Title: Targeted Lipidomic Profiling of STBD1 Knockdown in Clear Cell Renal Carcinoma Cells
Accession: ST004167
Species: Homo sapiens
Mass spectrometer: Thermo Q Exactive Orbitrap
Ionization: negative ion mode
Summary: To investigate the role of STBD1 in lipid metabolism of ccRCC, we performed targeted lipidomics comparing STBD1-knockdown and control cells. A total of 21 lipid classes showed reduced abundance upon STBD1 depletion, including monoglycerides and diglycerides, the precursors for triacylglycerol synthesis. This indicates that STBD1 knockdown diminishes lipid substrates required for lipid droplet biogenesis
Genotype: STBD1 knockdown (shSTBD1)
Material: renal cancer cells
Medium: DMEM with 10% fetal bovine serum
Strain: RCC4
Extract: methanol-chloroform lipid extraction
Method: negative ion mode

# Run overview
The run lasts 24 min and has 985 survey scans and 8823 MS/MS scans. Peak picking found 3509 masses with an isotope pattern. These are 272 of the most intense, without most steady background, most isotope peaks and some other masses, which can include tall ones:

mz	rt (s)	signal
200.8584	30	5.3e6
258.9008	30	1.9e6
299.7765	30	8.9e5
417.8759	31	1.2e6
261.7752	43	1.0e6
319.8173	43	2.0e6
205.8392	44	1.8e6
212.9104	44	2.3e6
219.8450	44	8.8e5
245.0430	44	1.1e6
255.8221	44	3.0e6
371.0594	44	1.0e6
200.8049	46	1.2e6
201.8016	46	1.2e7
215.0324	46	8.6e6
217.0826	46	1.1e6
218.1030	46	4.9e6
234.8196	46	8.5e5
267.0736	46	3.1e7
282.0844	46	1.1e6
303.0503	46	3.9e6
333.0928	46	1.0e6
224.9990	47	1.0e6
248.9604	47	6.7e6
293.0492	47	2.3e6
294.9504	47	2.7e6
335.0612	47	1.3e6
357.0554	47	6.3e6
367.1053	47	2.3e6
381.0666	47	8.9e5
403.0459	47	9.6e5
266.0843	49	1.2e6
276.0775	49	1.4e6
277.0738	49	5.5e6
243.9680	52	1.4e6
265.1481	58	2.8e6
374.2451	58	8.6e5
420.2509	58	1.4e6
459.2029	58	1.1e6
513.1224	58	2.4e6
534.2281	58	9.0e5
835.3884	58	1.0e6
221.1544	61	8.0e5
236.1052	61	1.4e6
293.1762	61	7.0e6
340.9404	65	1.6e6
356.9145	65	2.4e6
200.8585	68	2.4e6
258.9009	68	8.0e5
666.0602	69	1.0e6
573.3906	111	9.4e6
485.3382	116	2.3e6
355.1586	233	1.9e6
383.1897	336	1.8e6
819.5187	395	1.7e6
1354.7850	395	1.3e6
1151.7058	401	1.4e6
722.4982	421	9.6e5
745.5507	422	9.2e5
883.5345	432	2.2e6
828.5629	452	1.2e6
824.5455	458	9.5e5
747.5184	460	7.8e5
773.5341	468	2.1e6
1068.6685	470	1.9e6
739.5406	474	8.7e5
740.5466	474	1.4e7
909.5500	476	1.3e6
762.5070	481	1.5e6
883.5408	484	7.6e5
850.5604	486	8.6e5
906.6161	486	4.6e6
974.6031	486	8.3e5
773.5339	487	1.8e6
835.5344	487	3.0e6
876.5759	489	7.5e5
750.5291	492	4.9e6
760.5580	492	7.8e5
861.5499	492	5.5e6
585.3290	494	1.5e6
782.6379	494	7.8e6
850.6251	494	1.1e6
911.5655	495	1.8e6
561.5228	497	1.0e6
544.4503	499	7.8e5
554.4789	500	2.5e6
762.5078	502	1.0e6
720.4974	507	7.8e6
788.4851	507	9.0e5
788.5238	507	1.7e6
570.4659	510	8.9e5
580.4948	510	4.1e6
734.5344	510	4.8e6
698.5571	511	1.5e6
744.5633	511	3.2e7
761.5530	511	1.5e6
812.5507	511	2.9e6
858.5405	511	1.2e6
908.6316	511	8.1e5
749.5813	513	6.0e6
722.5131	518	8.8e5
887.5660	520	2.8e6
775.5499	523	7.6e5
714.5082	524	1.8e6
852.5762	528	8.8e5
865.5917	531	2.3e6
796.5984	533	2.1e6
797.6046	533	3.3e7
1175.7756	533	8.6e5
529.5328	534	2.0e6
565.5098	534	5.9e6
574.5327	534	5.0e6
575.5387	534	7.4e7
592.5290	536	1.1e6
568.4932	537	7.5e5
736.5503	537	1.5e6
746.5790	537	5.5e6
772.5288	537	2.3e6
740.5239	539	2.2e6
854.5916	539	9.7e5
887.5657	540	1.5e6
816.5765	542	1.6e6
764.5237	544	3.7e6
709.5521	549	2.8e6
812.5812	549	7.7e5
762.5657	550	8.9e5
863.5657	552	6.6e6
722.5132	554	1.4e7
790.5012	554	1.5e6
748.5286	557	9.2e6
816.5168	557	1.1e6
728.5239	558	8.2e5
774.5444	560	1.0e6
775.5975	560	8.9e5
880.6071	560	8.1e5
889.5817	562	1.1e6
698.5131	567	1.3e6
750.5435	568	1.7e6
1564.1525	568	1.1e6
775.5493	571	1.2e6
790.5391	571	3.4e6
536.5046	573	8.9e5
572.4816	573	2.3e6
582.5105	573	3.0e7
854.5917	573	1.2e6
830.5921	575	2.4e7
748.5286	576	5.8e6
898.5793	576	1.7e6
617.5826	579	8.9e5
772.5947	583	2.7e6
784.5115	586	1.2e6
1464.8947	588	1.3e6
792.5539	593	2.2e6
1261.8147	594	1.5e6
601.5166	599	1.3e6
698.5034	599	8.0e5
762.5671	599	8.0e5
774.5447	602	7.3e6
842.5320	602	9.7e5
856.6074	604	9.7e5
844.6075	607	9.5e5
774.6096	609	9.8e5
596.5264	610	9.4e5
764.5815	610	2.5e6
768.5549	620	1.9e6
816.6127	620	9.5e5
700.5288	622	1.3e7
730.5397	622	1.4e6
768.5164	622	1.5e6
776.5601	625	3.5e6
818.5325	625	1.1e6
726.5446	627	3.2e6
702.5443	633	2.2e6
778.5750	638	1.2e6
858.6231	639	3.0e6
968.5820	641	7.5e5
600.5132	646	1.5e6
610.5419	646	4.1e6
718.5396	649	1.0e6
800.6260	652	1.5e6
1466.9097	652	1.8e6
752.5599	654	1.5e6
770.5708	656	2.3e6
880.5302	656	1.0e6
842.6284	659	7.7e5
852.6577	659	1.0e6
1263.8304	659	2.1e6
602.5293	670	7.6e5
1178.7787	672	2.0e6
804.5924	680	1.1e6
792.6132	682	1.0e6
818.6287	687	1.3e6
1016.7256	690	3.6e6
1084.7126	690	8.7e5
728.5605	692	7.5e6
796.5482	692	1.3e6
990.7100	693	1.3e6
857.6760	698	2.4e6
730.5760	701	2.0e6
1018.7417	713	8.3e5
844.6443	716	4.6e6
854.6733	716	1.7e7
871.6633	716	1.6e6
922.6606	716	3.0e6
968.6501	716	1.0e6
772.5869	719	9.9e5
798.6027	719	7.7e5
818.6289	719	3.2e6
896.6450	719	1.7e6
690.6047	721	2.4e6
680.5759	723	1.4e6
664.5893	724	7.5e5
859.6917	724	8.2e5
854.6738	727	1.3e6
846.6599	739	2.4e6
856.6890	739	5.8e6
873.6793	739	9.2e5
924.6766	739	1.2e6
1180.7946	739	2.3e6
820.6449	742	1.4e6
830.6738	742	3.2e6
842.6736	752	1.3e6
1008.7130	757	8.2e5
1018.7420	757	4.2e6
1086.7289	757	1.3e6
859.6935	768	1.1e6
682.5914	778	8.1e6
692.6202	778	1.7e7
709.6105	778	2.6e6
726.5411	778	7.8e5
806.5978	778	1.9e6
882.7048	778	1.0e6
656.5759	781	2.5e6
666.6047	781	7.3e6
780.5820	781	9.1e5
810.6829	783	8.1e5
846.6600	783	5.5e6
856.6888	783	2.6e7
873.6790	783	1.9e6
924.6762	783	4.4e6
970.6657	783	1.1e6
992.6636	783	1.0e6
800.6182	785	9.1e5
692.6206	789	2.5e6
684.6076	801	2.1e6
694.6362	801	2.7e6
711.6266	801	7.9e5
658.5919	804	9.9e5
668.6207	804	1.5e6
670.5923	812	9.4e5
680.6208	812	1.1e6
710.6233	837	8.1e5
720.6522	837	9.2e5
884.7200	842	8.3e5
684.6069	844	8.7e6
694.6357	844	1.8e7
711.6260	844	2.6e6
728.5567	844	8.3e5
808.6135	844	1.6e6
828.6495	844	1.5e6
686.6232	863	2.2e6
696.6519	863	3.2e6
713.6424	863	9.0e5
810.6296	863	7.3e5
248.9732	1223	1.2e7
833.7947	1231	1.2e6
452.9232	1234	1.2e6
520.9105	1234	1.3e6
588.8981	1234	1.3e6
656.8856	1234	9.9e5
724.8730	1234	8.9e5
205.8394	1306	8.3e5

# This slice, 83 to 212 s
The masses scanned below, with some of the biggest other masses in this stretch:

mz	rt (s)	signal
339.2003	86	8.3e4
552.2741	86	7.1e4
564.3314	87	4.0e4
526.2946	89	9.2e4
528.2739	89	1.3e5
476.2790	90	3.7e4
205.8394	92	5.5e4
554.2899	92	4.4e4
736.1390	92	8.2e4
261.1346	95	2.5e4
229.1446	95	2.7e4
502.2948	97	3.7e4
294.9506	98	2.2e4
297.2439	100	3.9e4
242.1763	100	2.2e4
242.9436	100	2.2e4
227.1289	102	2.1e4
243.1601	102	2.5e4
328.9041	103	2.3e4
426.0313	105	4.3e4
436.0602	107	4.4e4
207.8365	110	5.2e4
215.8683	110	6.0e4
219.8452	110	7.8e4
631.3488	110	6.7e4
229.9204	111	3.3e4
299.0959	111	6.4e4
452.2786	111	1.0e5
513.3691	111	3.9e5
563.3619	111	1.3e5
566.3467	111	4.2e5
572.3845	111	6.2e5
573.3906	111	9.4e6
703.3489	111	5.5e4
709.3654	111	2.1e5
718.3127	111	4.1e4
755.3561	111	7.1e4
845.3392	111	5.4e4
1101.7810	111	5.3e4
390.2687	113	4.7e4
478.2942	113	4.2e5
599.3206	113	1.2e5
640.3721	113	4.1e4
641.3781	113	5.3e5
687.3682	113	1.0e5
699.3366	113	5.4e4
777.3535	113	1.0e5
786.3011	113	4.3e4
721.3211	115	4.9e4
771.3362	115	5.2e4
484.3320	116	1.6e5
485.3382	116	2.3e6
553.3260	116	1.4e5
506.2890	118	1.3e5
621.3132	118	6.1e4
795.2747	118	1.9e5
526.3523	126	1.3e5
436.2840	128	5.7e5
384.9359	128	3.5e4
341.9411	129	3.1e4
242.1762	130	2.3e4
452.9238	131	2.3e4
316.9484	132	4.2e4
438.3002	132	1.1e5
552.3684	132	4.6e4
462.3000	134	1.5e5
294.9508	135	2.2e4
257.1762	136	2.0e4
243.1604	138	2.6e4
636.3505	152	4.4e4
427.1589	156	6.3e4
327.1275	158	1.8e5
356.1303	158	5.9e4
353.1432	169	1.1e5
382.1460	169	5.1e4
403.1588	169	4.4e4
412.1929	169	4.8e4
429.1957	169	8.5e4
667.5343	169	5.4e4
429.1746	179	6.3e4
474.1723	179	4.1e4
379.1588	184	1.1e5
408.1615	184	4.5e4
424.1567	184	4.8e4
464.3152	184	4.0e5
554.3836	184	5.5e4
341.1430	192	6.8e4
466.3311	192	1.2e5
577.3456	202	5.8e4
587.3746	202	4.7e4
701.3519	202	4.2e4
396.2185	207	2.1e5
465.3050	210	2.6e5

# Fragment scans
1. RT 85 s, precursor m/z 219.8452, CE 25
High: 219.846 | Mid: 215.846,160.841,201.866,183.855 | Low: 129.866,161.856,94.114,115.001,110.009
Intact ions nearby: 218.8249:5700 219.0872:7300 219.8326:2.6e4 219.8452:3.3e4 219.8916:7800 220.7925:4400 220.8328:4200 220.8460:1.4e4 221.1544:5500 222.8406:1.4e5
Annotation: Reads as inorganic or metal-containing ion. (p = 0.80) The spectrum may be mixed.

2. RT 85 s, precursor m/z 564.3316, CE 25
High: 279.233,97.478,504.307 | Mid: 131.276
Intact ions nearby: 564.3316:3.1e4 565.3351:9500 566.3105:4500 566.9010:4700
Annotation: C27H51NO9P-; most likely C26H50NO7P as [M+HCOO]-. No structure assigned.

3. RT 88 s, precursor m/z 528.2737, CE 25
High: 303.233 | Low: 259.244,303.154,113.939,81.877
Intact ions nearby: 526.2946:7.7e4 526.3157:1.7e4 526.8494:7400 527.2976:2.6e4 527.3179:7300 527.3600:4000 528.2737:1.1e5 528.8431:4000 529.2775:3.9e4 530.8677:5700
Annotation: C26H43NO8P-; most likely C26H44NO8P as [M-H]-. No structure assigned. (p = 0.81). Likely class: Glycerophospholipids. This scan alone may not settle the call.
Candidates for C26H44NO8P [M-H]-, with the chance of each:
  CCCCCC=CCC=CCC=CCC=CCCCC(=O)OC(COC=O)COP(=O)(O)OCCN (in silico) 9%
  CCCCCC=CCC=CCC=CCC=CCCCC(=O)OCC(COP(=O)(O)OCCN)OC=O (in silico) 4%
  other 87%

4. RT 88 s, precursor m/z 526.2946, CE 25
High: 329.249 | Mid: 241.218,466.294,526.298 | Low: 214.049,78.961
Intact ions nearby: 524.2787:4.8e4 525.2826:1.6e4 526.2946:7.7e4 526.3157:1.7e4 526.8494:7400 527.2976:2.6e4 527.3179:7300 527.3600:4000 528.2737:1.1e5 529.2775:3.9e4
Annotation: Fragment formulas: 329.249 C22H33O2-, 241.218 C15H29O2-. Fragments are those of a lysophosphatidylethanolamine. Mass fits LPE 22:5, C27H46NO7P, as [M-H]-.

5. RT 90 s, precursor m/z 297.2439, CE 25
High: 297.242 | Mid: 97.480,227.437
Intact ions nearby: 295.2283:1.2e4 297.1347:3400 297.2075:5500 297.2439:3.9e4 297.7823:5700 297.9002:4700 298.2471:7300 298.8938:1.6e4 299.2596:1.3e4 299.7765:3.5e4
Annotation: Ion formula C18H33O3-; adduct and structure open. This scan alone may not settle the call.

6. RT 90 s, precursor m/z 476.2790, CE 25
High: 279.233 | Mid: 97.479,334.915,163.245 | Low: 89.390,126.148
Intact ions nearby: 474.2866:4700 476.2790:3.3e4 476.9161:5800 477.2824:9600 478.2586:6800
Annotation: A weak lead: LPE 18:2, C23H44NO7P, [M-H]-. (p = 0.64)

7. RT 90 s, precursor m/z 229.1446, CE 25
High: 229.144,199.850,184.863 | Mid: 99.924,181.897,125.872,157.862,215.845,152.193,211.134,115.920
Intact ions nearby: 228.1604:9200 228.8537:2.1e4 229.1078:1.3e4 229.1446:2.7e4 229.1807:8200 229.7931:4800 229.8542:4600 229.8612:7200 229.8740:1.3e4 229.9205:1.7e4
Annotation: Tentative composition C12H21O4-. This scan alone may not settle the call. Much of the strong signal is not assigned to this ion. The spectrum may be mixed.

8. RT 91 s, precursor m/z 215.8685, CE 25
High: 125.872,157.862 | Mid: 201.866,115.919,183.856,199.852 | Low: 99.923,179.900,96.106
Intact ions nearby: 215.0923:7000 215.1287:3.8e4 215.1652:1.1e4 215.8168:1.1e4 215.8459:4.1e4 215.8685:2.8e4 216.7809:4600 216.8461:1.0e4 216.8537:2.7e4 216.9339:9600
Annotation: Reads as inorganic or metal-containing ion. (p = 0.80) The spectrum may be mixed.

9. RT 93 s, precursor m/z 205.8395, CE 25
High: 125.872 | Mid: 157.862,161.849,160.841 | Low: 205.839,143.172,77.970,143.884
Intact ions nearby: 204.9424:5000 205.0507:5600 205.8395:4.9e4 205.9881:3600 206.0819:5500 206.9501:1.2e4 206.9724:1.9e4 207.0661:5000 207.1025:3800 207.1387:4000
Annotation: Reads as inorganic or metal-containing ion. (p = 0.80)

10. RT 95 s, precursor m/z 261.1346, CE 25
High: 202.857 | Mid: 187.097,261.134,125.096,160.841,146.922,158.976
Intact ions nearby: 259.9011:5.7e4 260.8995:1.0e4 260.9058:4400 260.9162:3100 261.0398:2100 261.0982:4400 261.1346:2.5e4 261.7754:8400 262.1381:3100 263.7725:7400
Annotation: Tentative composition C12H21O6-. Much of the strong signal is not assigned to this ion.

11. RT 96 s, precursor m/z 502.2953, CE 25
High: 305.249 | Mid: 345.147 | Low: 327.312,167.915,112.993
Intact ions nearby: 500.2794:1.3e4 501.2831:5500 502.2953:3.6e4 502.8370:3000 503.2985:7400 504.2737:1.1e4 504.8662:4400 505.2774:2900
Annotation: A weak lead: LPE 20:3, C25H46NO7P, [M-H]-. This scan alone may not settle the call. (p = 0.70)

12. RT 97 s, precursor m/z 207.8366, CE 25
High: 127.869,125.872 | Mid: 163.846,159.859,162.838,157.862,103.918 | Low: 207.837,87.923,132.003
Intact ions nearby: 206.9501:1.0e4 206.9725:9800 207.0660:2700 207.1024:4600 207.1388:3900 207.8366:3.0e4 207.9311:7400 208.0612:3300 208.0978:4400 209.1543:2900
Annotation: Reads as inorganic or metal-containing ion. (p = 0.80)

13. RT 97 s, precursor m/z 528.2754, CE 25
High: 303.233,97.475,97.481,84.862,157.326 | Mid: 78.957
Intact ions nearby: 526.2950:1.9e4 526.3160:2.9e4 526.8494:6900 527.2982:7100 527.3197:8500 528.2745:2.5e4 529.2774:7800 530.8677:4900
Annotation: Tentative composition C26H43NO8P-. This scan alone may not settle the call. Much of the strong signal is not assigned to this ion.

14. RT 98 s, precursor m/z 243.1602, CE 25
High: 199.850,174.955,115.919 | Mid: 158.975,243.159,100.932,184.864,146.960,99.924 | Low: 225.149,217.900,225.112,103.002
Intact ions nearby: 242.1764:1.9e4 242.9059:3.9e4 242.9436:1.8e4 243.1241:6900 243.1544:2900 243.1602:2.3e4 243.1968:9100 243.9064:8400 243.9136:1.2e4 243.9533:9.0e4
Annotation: Reads as inorganic or metal-containing ion. (p = 0.80) The spectrum may be mixed.

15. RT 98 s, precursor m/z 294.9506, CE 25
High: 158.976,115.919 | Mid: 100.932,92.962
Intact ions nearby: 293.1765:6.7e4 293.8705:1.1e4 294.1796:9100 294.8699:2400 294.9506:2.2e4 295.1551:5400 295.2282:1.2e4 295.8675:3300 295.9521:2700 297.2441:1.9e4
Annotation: Reads as inorganic or metal-containing ion. This scan alone may not settle the call. (p = 0.78)

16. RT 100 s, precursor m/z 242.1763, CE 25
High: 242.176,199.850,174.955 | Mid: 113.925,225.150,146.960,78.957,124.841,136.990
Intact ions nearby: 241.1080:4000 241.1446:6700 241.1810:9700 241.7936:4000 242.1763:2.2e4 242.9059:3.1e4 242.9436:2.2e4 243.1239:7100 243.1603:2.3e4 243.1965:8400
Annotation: Reads as inorganic or metal-containing ion. (p = 0.80)

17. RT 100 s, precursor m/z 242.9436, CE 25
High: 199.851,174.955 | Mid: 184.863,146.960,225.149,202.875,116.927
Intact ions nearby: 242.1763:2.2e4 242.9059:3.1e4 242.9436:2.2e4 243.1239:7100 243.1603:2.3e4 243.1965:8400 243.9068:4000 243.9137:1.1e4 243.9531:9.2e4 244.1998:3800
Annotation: Reads as inorganic or metal-containing ion. (p = 0.80) The spectrum may be mixed.

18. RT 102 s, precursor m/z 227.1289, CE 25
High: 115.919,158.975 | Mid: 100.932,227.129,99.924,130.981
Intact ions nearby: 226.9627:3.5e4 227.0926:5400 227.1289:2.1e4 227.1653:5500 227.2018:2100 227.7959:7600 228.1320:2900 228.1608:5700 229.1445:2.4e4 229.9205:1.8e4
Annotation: Reads as inorganic or metal-containing ion. (p = 0.80) The spectrum may be mixed.

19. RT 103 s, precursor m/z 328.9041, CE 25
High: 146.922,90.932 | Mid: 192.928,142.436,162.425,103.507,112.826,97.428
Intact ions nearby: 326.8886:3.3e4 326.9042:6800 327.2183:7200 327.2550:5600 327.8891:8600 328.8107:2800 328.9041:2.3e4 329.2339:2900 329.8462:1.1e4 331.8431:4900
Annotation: Reads as inorganic or metal-containing ion. (p = 0.80)

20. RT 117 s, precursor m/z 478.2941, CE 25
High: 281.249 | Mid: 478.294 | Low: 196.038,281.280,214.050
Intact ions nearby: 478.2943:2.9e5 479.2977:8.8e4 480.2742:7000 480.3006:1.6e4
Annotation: Fragment formulas: 281.249 C18H33O2-, 196.038 C5H11NO5P-. lysophosphatidylethanolamine; LPE 18:1; C23H46NO7P; [M-H]-. The chain is known only by its carbons and double bonds.

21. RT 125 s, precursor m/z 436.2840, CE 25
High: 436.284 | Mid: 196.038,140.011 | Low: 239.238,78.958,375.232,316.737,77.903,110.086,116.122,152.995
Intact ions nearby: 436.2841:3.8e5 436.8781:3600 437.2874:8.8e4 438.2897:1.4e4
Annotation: Ion formula C21H43NO6P-; adduct and structure open. (p = 1.00) Likely class: Glycerophospholipids.

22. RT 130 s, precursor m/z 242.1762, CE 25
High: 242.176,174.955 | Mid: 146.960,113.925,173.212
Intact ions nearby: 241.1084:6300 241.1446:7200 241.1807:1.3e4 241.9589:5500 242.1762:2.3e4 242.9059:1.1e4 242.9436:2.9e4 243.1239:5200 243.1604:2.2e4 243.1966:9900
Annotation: Reads as inorganic or metal-containing ion. This scan alone may not settle the call. (p = 0.78)

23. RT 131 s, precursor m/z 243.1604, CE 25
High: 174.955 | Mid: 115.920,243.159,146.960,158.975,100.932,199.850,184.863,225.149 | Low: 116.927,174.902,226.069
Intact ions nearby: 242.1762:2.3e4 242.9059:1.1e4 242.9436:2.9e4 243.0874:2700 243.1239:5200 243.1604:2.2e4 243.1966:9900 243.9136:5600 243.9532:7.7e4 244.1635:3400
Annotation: Tentative composition C13H23O4-. Much of the strong signal is not assigned to this ion. The spectrum may be mixed.

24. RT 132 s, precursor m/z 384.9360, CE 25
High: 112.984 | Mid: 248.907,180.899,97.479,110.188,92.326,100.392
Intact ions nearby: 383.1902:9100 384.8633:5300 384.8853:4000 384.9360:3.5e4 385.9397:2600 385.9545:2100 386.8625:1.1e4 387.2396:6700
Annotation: Reads as inorganic or metal-containing ion. This scan alone may not settle the call. (p = 0.78)

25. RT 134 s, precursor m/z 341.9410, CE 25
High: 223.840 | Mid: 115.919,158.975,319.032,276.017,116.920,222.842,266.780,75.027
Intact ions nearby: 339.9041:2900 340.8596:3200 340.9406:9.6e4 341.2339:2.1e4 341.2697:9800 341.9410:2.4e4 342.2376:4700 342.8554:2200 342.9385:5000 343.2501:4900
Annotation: Reads as inorganic or metal-containing ion. (p = 0.80)

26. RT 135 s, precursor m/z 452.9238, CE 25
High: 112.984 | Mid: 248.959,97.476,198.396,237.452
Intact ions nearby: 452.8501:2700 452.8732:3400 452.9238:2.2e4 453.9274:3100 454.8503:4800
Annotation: Likely salt cluster ion: C7H3O10F6Na4-. (p = 0.91)

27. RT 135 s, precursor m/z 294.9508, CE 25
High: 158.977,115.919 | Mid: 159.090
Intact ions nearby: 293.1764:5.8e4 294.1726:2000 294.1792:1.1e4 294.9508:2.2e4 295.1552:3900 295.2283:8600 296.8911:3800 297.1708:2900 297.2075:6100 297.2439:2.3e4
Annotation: Reads as inorganic or metal-containing ion. This scan alone may not settle the call. (p = 0.78)

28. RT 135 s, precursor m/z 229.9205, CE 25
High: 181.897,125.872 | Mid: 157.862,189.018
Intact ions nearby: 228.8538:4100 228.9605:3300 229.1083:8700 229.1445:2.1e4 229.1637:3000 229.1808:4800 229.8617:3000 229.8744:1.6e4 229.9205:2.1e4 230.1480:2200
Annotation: Reads as inorganic or metal-containing ion. (p = 0.80) The spectrum may be mixed.

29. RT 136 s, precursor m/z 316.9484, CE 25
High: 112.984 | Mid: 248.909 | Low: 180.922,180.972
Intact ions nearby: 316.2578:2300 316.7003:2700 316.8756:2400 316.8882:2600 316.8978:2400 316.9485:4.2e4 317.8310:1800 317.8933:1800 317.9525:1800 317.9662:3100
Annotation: Reads as inorganic or metal-containing ion. (p = 0.80)

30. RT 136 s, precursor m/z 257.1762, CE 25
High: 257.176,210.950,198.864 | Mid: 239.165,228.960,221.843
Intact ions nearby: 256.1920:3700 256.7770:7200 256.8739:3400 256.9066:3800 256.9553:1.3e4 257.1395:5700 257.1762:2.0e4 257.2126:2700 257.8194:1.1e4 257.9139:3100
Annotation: Precursor loses H2O to 239.165. Tentative composition C14H25O4-. The spectrum may be mixed.

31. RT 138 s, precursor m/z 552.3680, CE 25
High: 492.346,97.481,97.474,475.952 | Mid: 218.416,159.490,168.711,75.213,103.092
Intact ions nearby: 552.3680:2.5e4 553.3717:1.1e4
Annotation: Precursor loses C2H4O2 to 492.346. Tentative composition C27H55NO8P-. This scan alone may not settle the call. Much of the strong signal is not assigned to this ion.

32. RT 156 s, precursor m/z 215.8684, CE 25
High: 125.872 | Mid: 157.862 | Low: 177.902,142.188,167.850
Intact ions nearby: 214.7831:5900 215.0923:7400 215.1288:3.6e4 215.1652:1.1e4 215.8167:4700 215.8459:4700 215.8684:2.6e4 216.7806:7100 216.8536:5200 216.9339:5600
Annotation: Reads as inorganic or metal-containing ion. (p = 0.65)

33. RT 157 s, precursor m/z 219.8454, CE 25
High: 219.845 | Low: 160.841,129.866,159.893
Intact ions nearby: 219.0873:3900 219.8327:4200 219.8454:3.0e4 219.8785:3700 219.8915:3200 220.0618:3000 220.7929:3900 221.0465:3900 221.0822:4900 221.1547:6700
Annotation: Reads as inorganic or metal-containing ion. This scan alone may not settle the call. (p = 0.78)

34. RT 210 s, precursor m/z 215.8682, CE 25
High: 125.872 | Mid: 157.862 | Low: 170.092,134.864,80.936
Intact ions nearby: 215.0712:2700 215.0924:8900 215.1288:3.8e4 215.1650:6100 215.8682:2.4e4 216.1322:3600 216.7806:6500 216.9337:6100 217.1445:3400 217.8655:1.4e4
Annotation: Reads as inorganic or metal-containing ion. This scan alone may not settle the call. (p = 0.78)

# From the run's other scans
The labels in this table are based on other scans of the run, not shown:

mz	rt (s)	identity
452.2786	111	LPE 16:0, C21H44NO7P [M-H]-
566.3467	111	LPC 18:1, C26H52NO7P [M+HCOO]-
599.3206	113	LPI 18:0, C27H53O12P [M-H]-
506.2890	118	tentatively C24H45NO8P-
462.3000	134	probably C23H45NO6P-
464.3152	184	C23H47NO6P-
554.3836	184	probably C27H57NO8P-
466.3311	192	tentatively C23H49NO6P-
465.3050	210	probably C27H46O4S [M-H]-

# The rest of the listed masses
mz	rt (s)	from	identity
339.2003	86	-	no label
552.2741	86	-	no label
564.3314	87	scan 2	probably C26H50NO7P [M+HCOO]-
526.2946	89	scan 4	LPE 22:5, C27H46NO7P [M-H]-
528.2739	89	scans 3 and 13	probably C26H44NO8P [M-H]-
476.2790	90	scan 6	tentatively LPE 18:2, C23H44NO7P [M-H]-
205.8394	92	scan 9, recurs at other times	probably an inorganic or metal-containing ion (perhaps background, or a peak's tail)
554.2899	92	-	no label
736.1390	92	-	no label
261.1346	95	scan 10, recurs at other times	tentatively C12H21O6- (the spectrum may be mixed) (perhaps background, or a peak's tail)
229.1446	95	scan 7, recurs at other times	tentatively C12H21O4- (the spectrum may be mixed) (perhaps background, or a peak's tail)
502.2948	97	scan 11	tentatively LPE 20:3, C25H46NO7P [M-H]-
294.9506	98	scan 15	probably an inorganic or metal-containing ion
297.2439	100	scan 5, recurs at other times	probably C18H33O3- (perhaps background, or a peak's tail)
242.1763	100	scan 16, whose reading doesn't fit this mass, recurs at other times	no label (perhaps background, or a peak's tail)
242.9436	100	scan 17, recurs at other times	probably an inorganic or metal-containing ion (perhaps background, or a peak's tail)
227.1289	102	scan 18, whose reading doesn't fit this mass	no label
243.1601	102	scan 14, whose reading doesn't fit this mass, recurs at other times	no label (perhaps background, or a peak's tail)
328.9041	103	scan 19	probably an inorganic or metal-containing ion
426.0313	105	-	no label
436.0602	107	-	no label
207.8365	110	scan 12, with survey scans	probably an isotope peak of 205.8394
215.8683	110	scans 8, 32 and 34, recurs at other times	probably an inorganic or metal-containing ion (perhaps background, or a peak's tail)
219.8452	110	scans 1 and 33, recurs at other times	probably an inorganic or metal-containing ion (perhaps background, or a peak's tail)
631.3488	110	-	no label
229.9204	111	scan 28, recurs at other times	probably an inorganic or metal-containing ion (perhaps background, or a peak's tail)
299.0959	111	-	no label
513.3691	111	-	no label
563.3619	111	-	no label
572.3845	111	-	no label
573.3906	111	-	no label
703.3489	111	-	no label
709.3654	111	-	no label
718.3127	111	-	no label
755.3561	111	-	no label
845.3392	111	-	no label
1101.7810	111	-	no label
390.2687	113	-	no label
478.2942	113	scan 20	LPE 18:1, C23H46NO7P [M-H]-
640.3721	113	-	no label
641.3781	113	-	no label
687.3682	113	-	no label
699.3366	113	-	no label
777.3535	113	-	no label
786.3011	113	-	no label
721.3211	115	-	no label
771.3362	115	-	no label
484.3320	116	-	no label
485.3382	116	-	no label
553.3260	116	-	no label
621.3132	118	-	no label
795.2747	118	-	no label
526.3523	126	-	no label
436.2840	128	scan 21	C21H43NO6P-
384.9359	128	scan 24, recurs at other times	probably an inorganic or metal-containing ion (perhaps background, or a peak's tail)
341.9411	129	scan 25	probably an inorganic or metal-containing ion
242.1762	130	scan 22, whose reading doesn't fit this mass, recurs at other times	no label (perhaps background, or a peak's tail)
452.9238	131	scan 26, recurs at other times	probably a salt cluster ion (perhaps background, or a peak's tail)
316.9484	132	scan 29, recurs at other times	probably an inorganic or metal-containing ion (perhaps background, or a peak's tail)
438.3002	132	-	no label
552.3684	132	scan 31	tentatively C27H55NO8P- (the spectrum may be mixed)
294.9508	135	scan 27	probably an inorganic or metal-containing ion
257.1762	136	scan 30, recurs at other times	tentatively C14H25O4- (the spectrum may be mixed) (perhaps background, or a peak's tail)
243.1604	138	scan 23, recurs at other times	tentatively C13H23O4- (the spectrum may be mixed) (perhaps background, or a peak's tail)
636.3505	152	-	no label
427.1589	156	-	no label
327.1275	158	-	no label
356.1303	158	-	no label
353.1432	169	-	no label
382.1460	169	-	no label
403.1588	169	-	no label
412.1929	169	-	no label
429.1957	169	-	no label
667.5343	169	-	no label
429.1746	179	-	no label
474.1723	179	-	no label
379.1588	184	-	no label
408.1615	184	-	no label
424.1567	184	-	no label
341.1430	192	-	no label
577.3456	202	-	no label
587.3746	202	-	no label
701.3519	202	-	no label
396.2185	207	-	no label